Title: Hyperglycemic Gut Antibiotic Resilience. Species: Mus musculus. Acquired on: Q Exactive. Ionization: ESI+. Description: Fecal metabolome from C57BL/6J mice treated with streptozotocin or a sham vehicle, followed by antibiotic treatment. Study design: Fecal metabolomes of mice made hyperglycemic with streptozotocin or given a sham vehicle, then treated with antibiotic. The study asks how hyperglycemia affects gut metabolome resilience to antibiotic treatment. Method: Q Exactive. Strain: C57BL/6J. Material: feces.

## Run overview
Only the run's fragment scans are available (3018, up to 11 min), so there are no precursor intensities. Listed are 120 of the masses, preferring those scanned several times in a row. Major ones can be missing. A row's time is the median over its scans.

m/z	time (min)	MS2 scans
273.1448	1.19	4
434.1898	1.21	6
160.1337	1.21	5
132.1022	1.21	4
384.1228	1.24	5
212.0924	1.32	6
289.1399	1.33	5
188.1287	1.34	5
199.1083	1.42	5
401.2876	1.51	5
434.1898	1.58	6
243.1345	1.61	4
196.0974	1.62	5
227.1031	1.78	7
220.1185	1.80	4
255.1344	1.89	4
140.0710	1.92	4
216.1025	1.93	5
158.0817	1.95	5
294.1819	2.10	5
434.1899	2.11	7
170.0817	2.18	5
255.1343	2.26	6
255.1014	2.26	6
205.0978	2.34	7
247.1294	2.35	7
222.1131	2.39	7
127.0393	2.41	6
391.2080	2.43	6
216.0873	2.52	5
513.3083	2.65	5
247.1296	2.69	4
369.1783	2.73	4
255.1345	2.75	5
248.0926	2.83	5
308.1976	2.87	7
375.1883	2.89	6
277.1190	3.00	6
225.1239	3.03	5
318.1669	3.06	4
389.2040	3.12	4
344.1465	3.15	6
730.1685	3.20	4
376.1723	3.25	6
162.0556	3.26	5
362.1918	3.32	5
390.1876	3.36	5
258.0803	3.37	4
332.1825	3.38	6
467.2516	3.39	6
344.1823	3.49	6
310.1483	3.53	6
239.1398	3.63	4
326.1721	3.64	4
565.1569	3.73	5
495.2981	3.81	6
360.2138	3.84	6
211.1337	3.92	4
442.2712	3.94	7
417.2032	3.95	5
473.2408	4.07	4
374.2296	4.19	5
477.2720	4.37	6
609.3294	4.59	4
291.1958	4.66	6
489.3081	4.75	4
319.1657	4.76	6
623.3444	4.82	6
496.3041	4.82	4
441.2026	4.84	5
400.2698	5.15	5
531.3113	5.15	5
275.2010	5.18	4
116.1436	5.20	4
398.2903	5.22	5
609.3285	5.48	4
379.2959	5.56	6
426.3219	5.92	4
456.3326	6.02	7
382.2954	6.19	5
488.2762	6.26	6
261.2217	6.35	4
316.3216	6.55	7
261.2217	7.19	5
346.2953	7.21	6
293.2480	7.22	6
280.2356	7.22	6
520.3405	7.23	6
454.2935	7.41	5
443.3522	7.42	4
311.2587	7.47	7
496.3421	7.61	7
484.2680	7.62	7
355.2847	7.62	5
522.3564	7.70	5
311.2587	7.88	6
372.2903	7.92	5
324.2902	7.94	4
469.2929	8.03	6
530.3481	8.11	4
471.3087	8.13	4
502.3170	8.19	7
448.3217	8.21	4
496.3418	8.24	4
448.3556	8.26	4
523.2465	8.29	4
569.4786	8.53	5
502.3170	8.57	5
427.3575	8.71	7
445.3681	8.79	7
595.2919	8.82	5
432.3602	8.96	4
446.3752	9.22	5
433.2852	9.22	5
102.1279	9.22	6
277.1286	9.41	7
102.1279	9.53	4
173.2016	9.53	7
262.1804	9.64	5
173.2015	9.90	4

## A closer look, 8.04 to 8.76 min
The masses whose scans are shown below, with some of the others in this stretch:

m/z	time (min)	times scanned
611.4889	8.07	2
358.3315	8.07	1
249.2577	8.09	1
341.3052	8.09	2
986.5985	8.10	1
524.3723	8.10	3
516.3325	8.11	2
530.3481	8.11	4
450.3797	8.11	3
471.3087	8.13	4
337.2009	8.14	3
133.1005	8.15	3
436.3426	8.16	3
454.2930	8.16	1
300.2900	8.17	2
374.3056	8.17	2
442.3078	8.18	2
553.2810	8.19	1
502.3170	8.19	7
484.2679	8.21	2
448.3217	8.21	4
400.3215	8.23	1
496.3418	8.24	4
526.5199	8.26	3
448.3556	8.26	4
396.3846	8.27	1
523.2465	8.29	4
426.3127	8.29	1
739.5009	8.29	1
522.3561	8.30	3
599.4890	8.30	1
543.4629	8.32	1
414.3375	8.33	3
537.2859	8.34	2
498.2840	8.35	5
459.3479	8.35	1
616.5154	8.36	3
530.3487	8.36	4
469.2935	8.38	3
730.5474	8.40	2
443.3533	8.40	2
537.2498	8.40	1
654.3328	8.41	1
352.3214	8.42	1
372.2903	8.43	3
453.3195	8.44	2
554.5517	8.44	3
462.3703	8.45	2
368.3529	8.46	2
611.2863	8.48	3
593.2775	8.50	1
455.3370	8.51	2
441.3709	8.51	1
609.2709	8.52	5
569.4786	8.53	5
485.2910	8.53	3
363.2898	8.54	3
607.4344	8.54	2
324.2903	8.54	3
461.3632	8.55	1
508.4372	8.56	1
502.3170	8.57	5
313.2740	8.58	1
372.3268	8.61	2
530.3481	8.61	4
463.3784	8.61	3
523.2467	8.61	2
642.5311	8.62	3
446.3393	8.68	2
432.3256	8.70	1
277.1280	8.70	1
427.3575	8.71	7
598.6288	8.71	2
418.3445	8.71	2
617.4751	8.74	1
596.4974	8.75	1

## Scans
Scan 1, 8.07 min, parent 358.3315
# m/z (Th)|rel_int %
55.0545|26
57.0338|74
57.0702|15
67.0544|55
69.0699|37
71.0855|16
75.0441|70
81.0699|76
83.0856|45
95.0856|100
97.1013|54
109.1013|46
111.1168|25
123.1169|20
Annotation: Peaks explained: 95.0856 C7H11+, 81.0699 C6H9+, 75.0441 C3H7O2+, 57.0338 C3H5O+. Likely formula C21H40O3 ([M+NH4]+, ion C21H44NO3+). Estimated probability 0.92.

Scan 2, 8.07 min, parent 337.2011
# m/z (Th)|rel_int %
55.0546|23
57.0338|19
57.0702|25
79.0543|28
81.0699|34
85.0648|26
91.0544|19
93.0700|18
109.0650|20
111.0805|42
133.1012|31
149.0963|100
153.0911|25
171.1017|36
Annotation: Assigned product ions: 171.1017 C9H15O3+, 149.0963 C10H13O+, 133.1012 C10H13+, 111.0805 C7H11O+, 81.0699 C6H9+, 79.0543 C6H7+. Likely formula C19H28O5 ([M+H]+, ion C19H29O5+). Estimated probability 0.93.

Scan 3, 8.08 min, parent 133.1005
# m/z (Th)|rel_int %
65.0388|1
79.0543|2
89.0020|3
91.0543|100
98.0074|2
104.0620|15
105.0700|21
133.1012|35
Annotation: Assigned product ions: 105.0700 C8H9+, 91.0543 C7H7+. The ion is C10H13+. Estimated probability 0.92.

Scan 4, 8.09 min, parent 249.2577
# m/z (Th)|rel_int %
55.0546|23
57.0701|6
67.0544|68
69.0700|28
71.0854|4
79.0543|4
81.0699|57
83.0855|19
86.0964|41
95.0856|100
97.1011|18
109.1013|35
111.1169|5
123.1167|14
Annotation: By mass alone: 109.1013 C8H13+, 95.0856 C7H11+, 81.0699 C6H9+, 69.0700 C5H9+, 67.0544 C5H7+. No confident formula. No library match.

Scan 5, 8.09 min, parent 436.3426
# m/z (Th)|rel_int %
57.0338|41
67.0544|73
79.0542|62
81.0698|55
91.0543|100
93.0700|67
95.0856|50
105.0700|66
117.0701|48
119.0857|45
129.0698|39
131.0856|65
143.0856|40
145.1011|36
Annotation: The ion is C26H46NO4+. Estimated probability 0.99.

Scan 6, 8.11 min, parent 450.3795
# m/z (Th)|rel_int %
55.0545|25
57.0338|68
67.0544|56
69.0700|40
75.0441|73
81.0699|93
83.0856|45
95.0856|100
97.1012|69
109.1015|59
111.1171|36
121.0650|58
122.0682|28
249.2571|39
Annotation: Likely formula C24H48O6 ([M+NH4]+, ion C24H52NO6+). Estimated probability 0.95.

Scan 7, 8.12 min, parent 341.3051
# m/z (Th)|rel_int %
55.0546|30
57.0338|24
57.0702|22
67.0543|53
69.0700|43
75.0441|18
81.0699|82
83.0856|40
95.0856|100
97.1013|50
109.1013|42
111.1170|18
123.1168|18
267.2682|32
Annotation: Appears at about the same time as scan 1, and the two masses fit one molecule, C21H40O3, as [M+NH4]+ there and [M+H]+ here. The ion is then C21H41O3+.

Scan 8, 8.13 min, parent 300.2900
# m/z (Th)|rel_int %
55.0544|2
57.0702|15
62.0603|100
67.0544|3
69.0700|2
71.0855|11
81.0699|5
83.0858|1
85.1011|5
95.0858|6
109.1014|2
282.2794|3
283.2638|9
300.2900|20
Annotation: Fragments: 71.0855 C5H11+, 62.0603 C2H8NO+, 57.0702 C4H9+. Neutral formula C18H37NO2 ([M+H]+); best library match Palmitoylethanolamide, SMILES CCCCCCCCCCCCCCCC(=O)NCCO. The spectrum does not place double bonds or branches. Belongs to Organic acids and derivatives > Carboximidic acids and derivatives.

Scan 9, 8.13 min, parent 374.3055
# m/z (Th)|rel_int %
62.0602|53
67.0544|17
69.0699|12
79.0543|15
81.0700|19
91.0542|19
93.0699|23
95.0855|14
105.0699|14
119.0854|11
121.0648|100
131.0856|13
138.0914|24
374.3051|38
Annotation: Assigned ions: 138.0914 C8H12NO+, 121.0648 C8H9O+, 62.0602 C2H8NO+. Fragments are those of a N-acylethanolamine. Mass fits NAE 22:5, C24H39NO2, as [M+H]+.

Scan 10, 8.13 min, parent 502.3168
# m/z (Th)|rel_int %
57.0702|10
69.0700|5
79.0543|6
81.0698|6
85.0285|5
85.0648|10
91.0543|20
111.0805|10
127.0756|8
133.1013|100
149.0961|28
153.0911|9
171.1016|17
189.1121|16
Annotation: Assigned product ions: 149.0961 C10H13O+, 133.1013 C10H13+, 91.0543 C7H7+. C29H40O6, [M+NH4]+: CCCc1ccc(C2OC(C(O)CO)C3OC(c4ccc(CCC)cc4)OC(CCC)C3O2)cc1 or an isomer (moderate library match).

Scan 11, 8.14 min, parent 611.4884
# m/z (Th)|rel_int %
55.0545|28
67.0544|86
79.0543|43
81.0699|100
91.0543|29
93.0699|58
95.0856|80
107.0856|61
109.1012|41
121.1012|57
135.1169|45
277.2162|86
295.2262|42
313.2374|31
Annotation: By mass alone: 107.0856 C8H11+, 95.0856 C7H11+, 93.0699 C7H9+, 81.0699 C6H9+, 67.0544 C5H7+. No confident formula. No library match.

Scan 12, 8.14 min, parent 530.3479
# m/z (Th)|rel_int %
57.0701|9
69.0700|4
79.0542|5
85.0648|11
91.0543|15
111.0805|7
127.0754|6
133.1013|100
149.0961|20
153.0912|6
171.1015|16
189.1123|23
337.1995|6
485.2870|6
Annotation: Fragment formulas: 189.1123 C9H17O4+, 171.1015 C9H15O3+, 149.0961 C10H13O+, 133.1013 C10H13+. Likely formula C31H44O6 ([M+NH4]+, ion C31H48NO6+). Estimated probability 0.90. Likely class: Benzene and substituted derivatives.

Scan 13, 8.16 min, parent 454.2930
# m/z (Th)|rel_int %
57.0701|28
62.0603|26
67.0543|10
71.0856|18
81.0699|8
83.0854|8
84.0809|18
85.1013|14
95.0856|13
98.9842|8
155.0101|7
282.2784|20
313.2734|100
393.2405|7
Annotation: Fragments: 313.2734 C19H37O3+, 62.0603 C2H8NO+, 57.0701 C4H9+. [M+H]+ of LPE 16:0, C21H44NO7P (rule-based lipid annotation).

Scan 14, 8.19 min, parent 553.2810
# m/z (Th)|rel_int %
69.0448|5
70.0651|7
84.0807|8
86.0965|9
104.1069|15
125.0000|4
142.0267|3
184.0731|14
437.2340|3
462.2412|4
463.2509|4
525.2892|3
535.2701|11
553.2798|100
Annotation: Precursor loses H2O to 535.2701. By mass alone: 104.1069 C5H14NO+, 86.0965 C5H12N+, 84.0807 C5H10N+, 70.0651 C4H8N+, 69.0448 C3H5N2+. Often a marker: 104.1069 (choline), 84.0807 (lysine or pipecolate immonium), 70.0651 (proline immonium); isomers are possible. Ranked ion formulas (unconfirmed): C33H37N4O4+, score 0.17. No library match.

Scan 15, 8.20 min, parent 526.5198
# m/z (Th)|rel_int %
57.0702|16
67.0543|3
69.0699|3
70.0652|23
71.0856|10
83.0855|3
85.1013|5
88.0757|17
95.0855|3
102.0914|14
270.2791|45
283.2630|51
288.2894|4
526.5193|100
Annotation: Fragment formulas: 283.2630 C18H35O2+, 270.2791 C17H36NO+, 71.0856 C5H11+, 57.0702 C4H9+. The ion is C33H68NO3+. Estimated probability 0.98.

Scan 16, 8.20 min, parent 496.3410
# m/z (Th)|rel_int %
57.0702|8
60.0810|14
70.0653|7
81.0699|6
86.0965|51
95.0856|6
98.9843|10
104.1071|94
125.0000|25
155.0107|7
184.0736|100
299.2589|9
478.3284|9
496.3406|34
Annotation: Fragments: 184.0736 C5H15NO4P+, 125.0000 C2H6O4P+, 104.1071 C5H14NO+, 86.0965 C5H12N+. LPC 16:0, C24H50NO7P, [M+H]+; lysophosphatidylcholine by its class-specific fragments.

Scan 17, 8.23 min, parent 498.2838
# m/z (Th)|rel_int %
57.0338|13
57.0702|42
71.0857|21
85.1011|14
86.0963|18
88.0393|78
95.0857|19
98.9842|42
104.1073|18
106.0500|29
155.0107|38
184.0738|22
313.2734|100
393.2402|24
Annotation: A weak lead: LPS 16:0, C22H44NO9P, [M+H]+. Estimated probability 0.60.

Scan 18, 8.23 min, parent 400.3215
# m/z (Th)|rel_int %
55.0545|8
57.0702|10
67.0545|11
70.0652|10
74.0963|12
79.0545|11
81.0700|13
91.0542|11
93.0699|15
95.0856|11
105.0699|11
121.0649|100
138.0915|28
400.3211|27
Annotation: C26H41NO2, [M+H]+: FA 18:2 amide of tyramine or an isomer (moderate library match).

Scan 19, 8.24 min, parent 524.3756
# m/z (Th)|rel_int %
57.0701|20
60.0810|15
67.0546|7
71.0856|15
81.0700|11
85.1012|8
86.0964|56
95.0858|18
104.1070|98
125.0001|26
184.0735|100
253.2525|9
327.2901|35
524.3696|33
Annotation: By mass alone: 104.1070 C5H14NO+, 95.0858 C7H11+, 86.0964 C5H12N+, 71.0856 C5H11+, 57.0701 C4H9+. Often a marker: 104.1070 (choline); isomers are possible. Ranked ion formulas (unconfirmed): C33H50NO4+, score 0.34. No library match.

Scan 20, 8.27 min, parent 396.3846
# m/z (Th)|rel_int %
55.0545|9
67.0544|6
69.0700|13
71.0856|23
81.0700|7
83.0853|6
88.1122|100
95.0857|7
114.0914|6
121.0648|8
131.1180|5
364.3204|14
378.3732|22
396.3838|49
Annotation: Peaks explained: 378.3732 C25H48NO+, 121.0648 C8H9O+, 88.1122 C5H14N+, 71.0856 C5H11+, 69.0700 C5H9+, 55.0545 C4H7+. Likely formula C25H49NO2 ([M+H]+, ion C25H50NO2+). Estimated probability 0.77. Likely class: Fatty Acyls.
Ranked candidates for C25H49NO2 [M+H]+: CCCCCNC(=O)CCCCCCCCC=CCCCCCCCCCO (in silico) 0.12 | not listed 0.88

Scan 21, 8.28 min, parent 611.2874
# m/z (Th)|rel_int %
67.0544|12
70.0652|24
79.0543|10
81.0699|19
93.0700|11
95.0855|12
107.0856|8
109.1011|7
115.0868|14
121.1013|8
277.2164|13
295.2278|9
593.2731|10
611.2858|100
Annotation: By mass alone: 115.0868 C5H11N2O+, 95.0855 C7H11+, 81.0699 C6H9+, 70.0652 C4H8N+, 67.0544 C5H7+. Often a marker: 70.0652 (proline immonium); isomers are possible. Ranked ion formulas (unconfirmed): C35H39N4O6+, score 0.30. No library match.

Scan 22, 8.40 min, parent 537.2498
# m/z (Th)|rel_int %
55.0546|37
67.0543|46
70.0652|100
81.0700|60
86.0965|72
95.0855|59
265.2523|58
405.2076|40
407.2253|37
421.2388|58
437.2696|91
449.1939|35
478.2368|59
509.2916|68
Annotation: Precursor loses C5H8O4 to 405.2076. By mass alone: 95.0855 C7H11+, 86.0965 C5H12N+, 81.0700 C6H9+, 70.0652 C4H8N+, 67.0543 C5H7+. Often a marker: 86.0965 (leucine or isoleucine immonium), 70.0652 (proline immonium); isomers are possible. No confident formula. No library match.

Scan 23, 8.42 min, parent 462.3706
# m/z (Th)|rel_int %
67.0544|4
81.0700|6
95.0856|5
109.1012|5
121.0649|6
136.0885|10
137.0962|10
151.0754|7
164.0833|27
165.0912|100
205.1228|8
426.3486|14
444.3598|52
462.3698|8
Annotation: Precursor loses H2O to 444.3598, 2 H2O to 426.3486. Ranked ion formulas (unconfirmed): C27H48N3O3+, score 0.68; C25H53NO4P+, score 0.29. Top candidate: [M+H]+ of C27H47N3O3. If C27H48N3O3+: fragment formulas: 444.3598 C27H46N3O2+, 165.0912 C10H13O2+. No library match.

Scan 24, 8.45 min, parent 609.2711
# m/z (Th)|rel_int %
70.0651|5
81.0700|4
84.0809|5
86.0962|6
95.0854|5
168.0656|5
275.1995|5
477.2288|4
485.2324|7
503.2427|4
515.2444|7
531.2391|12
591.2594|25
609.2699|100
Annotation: Precursor loses H2O to 591.2594, C5H8O4 to 477.2288. Likely formula C35H36N4O6 ([M+H]+, ion C35H37N4O6+). Estimated probability 0.76. Likely class: Tetrapyrroles and derivatives.

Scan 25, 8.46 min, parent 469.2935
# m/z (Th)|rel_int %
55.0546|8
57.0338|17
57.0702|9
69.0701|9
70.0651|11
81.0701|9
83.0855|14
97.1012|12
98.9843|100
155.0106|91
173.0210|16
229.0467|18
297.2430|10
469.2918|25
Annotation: By mass alone: 97.1012 C7H13+, 83.0855 C6H11+, 70.0651 C4H8N+, 69.0701 C5H9+, 57.0338 C3H5O+. No confident formula. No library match.

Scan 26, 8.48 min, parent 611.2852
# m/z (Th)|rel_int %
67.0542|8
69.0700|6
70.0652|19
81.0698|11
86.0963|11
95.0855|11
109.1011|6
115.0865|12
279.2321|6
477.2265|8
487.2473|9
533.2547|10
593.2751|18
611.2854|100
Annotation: Precursor loses H2O to 593.2751. By mass alone: 115.0865 C5H11N2O+, 95.0855 C7H11+, 86.0963 C5H12N+, 81.0698 C6H9+, 70.0652 C4H8N+. Often a marker: 70.0652 (proline immonium); isomers are possible. No confident formula. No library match.

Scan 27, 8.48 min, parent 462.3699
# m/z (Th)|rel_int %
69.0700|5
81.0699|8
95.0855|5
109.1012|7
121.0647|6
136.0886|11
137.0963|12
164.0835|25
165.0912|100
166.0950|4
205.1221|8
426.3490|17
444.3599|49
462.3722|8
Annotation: Precursor loses H2O to 444.3599, 2 H2O to 426.3490. Ranked ion formulas (unconfirmed): C27H48N3O3+, score 0.88; C25H53NO4P+, score 0.11. Top candidate: [M+H]+ of C27H47N3O3. If C27H48N3O3+: assigned product ions: 444.3599 C27H46N3O2+, 426.3490 C27H44N3O+, 165.0912 C10H13O2+. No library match.

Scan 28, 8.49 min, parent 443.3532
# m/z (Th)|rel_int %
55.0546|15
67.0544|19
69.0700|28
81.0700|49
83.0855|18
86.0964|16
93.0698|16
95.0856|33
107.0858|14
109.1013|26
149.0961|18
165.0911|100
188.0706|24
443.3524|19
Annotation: By mass alone: 109.1013 C8H13+, 95.0856 C7H11+, 81.0700 C6H9+, 69.0700 C5H9+, 67.0544 C5H7+. No confident formula. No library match.

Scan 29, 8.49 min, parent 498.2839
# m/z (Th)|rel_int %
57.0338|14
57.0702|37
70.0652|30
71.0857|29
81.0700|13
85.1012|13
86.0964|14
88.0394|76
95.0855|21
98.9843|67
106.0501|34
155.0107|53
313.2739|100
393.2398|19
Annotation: Assigned product ions: 313.2739 C19H37O3+, 155.0107 C3H8O5P+, 106.0501 C3H8NO3+, 98.9843 H4O4P+, 88.0394 C3H6NO2+, 57.0702 C4H9+. A weak lead: LPS 16:0, C22H44NO9P, [M+H]+. Estimated probability 0.60.

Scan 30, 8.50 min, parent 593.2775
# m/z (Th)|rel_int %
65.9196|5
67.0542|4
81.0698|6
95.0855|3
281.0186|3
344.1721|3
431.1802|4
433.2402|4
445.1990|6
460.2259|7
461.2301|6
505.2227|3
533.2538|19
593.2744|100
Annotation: Assigned ions: 533.2538 C33H33N4O3+, 81.0698 C6H9+. Tentative composition C35H37N4O5+. Estimated probability 0.79.

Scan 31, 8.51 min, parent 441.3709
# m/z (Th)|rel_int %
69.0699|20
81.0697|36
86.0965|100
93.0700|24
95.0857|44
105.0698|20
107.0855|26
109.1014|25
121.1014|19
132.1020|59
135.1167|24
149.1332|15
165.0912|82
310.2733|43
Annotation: By mass alone: 132.1020 C6H14NO2+, 107.0855 C8H11+, 95.0857 C7H11+, 86.0965 C5H12N+, 81.0697 C6H9+. Often a marker: 86.0965 (leucine or isoleucine immonium); isomers are possible. Ranked ion formulas (unconfirmed): C25H49N2O4+, score 0.24. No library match.

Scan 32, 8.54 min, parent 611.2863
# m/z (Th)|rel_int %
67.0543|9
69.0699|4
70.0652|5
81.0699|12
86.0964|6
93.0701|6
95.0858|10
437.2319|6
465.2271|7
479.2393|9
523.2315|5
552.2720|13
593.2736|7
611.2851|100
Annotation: Precursor loses H2O to 593.2736, C6H10O4 to 465.2271. Tentative composition C35H39N4O6+. Another ion of the same compound would help confirm this. Estimated probability 0.63.

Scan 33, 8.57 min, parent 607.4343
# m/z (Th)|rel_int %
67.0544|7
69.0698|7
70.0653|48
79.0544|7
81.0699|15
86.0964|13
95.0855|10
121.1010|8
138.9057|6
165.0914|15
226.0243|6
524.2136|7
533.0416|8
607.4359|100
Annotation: By mass alone: 165.0914 C10H13O2+, 95.0855 C7H11+, 86.0964 C5H12N+, 81.0699 C6H9+, 70.0653 C4H8N+. Often a marker: 86.0964 (leucine or isoleucine immonium), 70.0653 (proline immonium); isomers are possible. Ranked ion formulas (unconfirmed): C34H59N2O7+, score 0.10. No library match.

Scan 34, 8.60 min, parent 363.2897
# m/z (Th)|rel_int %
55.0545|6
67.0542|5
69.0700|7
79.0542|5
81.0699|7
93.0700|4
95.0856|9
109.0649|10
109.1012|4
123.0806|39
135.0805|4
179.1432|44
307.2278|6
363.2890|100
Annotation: Precursor loses C4H8 to 307.2278. Tentatively methyl 11-(3,4-dimethyl-5-pentylfuran-2-yl)undec-10-enoate, CCCCCc1oc(C=CCCCCCCCCC(=O)OC)c(C)c1C or a related isomer (C23H38O3, [M+H]+). Estimated probability 0.56. Likely class: Fatty Acyls.

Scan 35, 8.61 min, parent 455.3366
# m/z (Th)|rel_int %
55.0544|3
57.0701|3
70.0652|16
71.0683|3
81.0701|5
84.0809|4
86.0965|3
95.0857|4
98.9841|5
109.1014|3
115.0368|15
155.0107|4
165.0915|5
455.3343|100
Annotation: By mass alone: 165.0915 C10H13O2+, 95.0857 C7H11+, 84.0809 C5H10N+, 81.0701 C6H9+, 70.0652 C4H8N+. Often a marker: 84.0809 (lysine or pipecolate immonium), 70.0652 (proline immonium); isomers are possible. No confident formula. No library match.

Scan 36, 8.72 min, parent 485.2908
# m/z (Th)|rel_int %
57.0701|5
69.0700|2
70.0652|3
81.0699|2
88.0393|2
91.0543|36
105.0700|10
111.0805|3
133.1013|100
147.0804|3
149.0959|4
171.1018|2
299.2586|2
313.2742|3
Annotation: Tentatively CCCc1ccc(C2OC(C(O)CO)C3OC(c4ccc(CCC)cc4)OC(CCC)C3O2)cc1 or a related isomer (C29H40O6, [M+H]+). Another ion of the same compound would help confirm this. Estimated probability 0.53.

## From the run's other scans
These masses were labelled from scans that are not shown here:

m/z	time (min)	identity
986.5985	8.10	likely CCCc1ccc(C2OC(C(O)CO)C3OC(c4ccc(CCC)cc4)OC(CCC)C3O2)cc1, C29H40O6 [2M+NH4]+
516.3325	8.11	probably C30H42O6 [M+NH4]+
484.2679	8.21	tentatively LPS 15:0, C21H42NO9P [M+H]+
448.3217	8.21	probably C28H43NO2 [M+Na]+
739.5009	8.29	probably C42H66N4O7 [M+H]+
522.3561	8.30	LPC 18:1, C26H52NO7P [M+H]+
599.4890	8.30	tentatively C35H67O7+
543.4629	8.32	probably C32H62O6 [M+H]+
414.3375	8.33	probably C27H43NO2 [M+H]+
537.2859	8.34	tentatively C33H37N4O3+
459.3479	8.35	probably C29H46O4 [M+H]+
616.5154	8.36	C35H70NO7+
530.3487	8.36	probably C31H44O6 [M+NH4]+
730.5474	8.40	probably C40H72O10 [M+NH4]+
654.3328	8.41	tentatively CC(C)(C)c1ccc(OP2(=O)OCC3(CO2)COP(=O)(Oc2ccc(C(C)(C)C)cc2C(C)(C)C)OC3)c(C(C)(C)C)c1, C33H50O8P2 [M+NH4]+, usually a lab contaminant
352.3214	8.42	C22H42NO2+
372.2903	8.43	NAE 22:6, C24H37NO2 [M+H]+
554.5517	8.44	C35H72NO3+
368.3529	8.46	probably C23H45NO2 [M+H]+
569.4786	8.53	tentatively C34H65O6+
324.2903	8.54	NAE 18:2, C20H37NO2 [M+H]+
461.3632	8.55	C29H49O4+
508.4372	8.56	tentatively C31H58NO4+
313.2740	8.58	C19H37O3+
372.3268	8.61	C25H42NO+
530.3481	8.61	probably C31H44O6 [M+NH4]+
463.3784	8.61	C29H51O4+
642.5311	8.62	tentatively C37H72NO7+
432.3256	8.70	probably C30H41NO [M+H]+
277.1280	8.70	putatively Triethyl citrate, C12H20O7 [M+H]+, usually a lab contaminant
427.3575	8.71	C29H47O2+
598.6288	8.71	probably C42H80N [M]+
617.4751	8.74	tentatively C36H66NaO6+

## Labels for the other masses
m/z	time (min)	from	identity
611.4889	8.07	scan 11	unlabelled
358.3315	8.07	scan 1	probably C21H40O3 [M+NH4]+
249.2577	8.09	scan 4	unlabelled
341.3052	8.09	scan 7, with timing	probably [M+H]+ of the molecule that gives 358.3315 (C21H40O3)
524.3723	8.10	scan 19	unlabelled
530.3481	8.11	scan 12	probably C31H44O6 [M+NH4]+
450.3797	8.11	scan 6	probably C24H48O6 [M+NH4]+
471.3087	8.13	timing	probably [M+K]+ of the molecule that gives 450.3797 (C24H48O6)
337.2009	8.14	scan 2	probably C19H28O5 [M+H]+
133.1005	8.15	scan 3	C10H13+
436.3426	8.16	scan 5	C26H46NO4+
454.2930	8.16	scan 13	LPE 16:0, C21H44NO7P [M+H]+
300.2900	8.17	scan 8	putatively Palmitoylethanolamide or an isomer, C18H37NO2 [M+H]+
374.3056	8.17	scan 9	NAE 22:5, C24H39NO2 [M+H]+
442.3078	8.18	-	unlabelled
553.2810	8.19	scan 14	unlabelled
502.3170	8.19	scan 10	tentatively CCCc1ccc(C2OC(C(O)CO)C3OC(c4ccc(CCC)cc4)OC(CCC)C3O2)cc1 or an isomer, C29H40O6 [M+NH4]+
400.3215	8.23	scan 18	tentatively FA 18:2 amide of tyramine or an isomer, C26H41NO2 [M+H]+
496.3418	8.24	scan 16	LPC 16:0, C24H50NO7P [M+H]+
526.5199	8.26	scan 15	C33H68NO3+
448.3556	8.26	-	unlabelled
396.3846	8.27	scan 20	probably C25H49NO2 [M+H]+
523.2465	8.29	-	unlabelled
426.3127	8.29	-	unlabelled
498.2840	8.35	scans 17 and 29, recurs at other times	tentatively LPS 16:0, C22H44NO9P [M+H]+ (perhaps background, or a peak's tail)
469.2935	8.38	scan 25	unlabelled
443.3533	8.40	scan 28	unlabelled
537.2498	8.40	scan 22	unlabelled
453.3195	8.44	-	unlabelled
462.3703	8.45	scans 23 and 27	unlabelled
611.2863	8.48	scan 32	tentatively C35H39N4O6+
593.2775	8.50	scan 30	tentatively C35H37N4O5+
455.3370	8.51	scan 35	unlabelled
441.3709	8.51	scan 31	unlabelled
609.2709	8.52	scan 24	probably C35H36N4O6 [M+H]+
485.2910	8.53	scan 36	tentatively CCCc1ccc(C2OC(C(O)CO)C3OC(c4ccc(CCC)cc4)OC(CCC)C3O2)cc1 or an isomer, C29H40O6 [M+H]+
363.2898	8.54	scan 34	tentatively methyl 11-(3,4-dimethyl-5-pentylfuran-2-yl)undec-10-enoate or an isomer, C23H38O3 [M+H]+
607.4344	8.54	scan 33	unlabelled
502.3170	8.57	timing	probably [M+NH4]+ of the molecule that gives 485.2910 (C29H40O6)
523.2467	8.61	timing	probably [M+K]+ of the molecule that gives 485.2910 (C29H40O6)
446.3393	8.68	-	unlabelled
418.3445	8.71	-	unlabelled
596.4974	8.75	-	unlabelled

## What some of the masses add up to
- At 8.07 min, 2 masses probably come from one molecule, C21H40O3: 358.3315 [M+NH4]+ and 341.3052 [M+H]+.
- At 8.11 min, 2 masses probably come from one molecule, C24H48O6: 450.3797 [M+NH4]+ and 471.3087 [M+K]+.
- At 8.53 min, 3 masses probably come from one molecule, tentatively CCCc1ccc(C2OC(C(O)CO)C3OC(c4ccc(CCC)cc4)OC(CCC)C3O2)cc1 or an isomer (C29H40O6): 485.2910 [M+H]+, 502.3170 [M+NH4]+ and 523.2467 [M+K]+.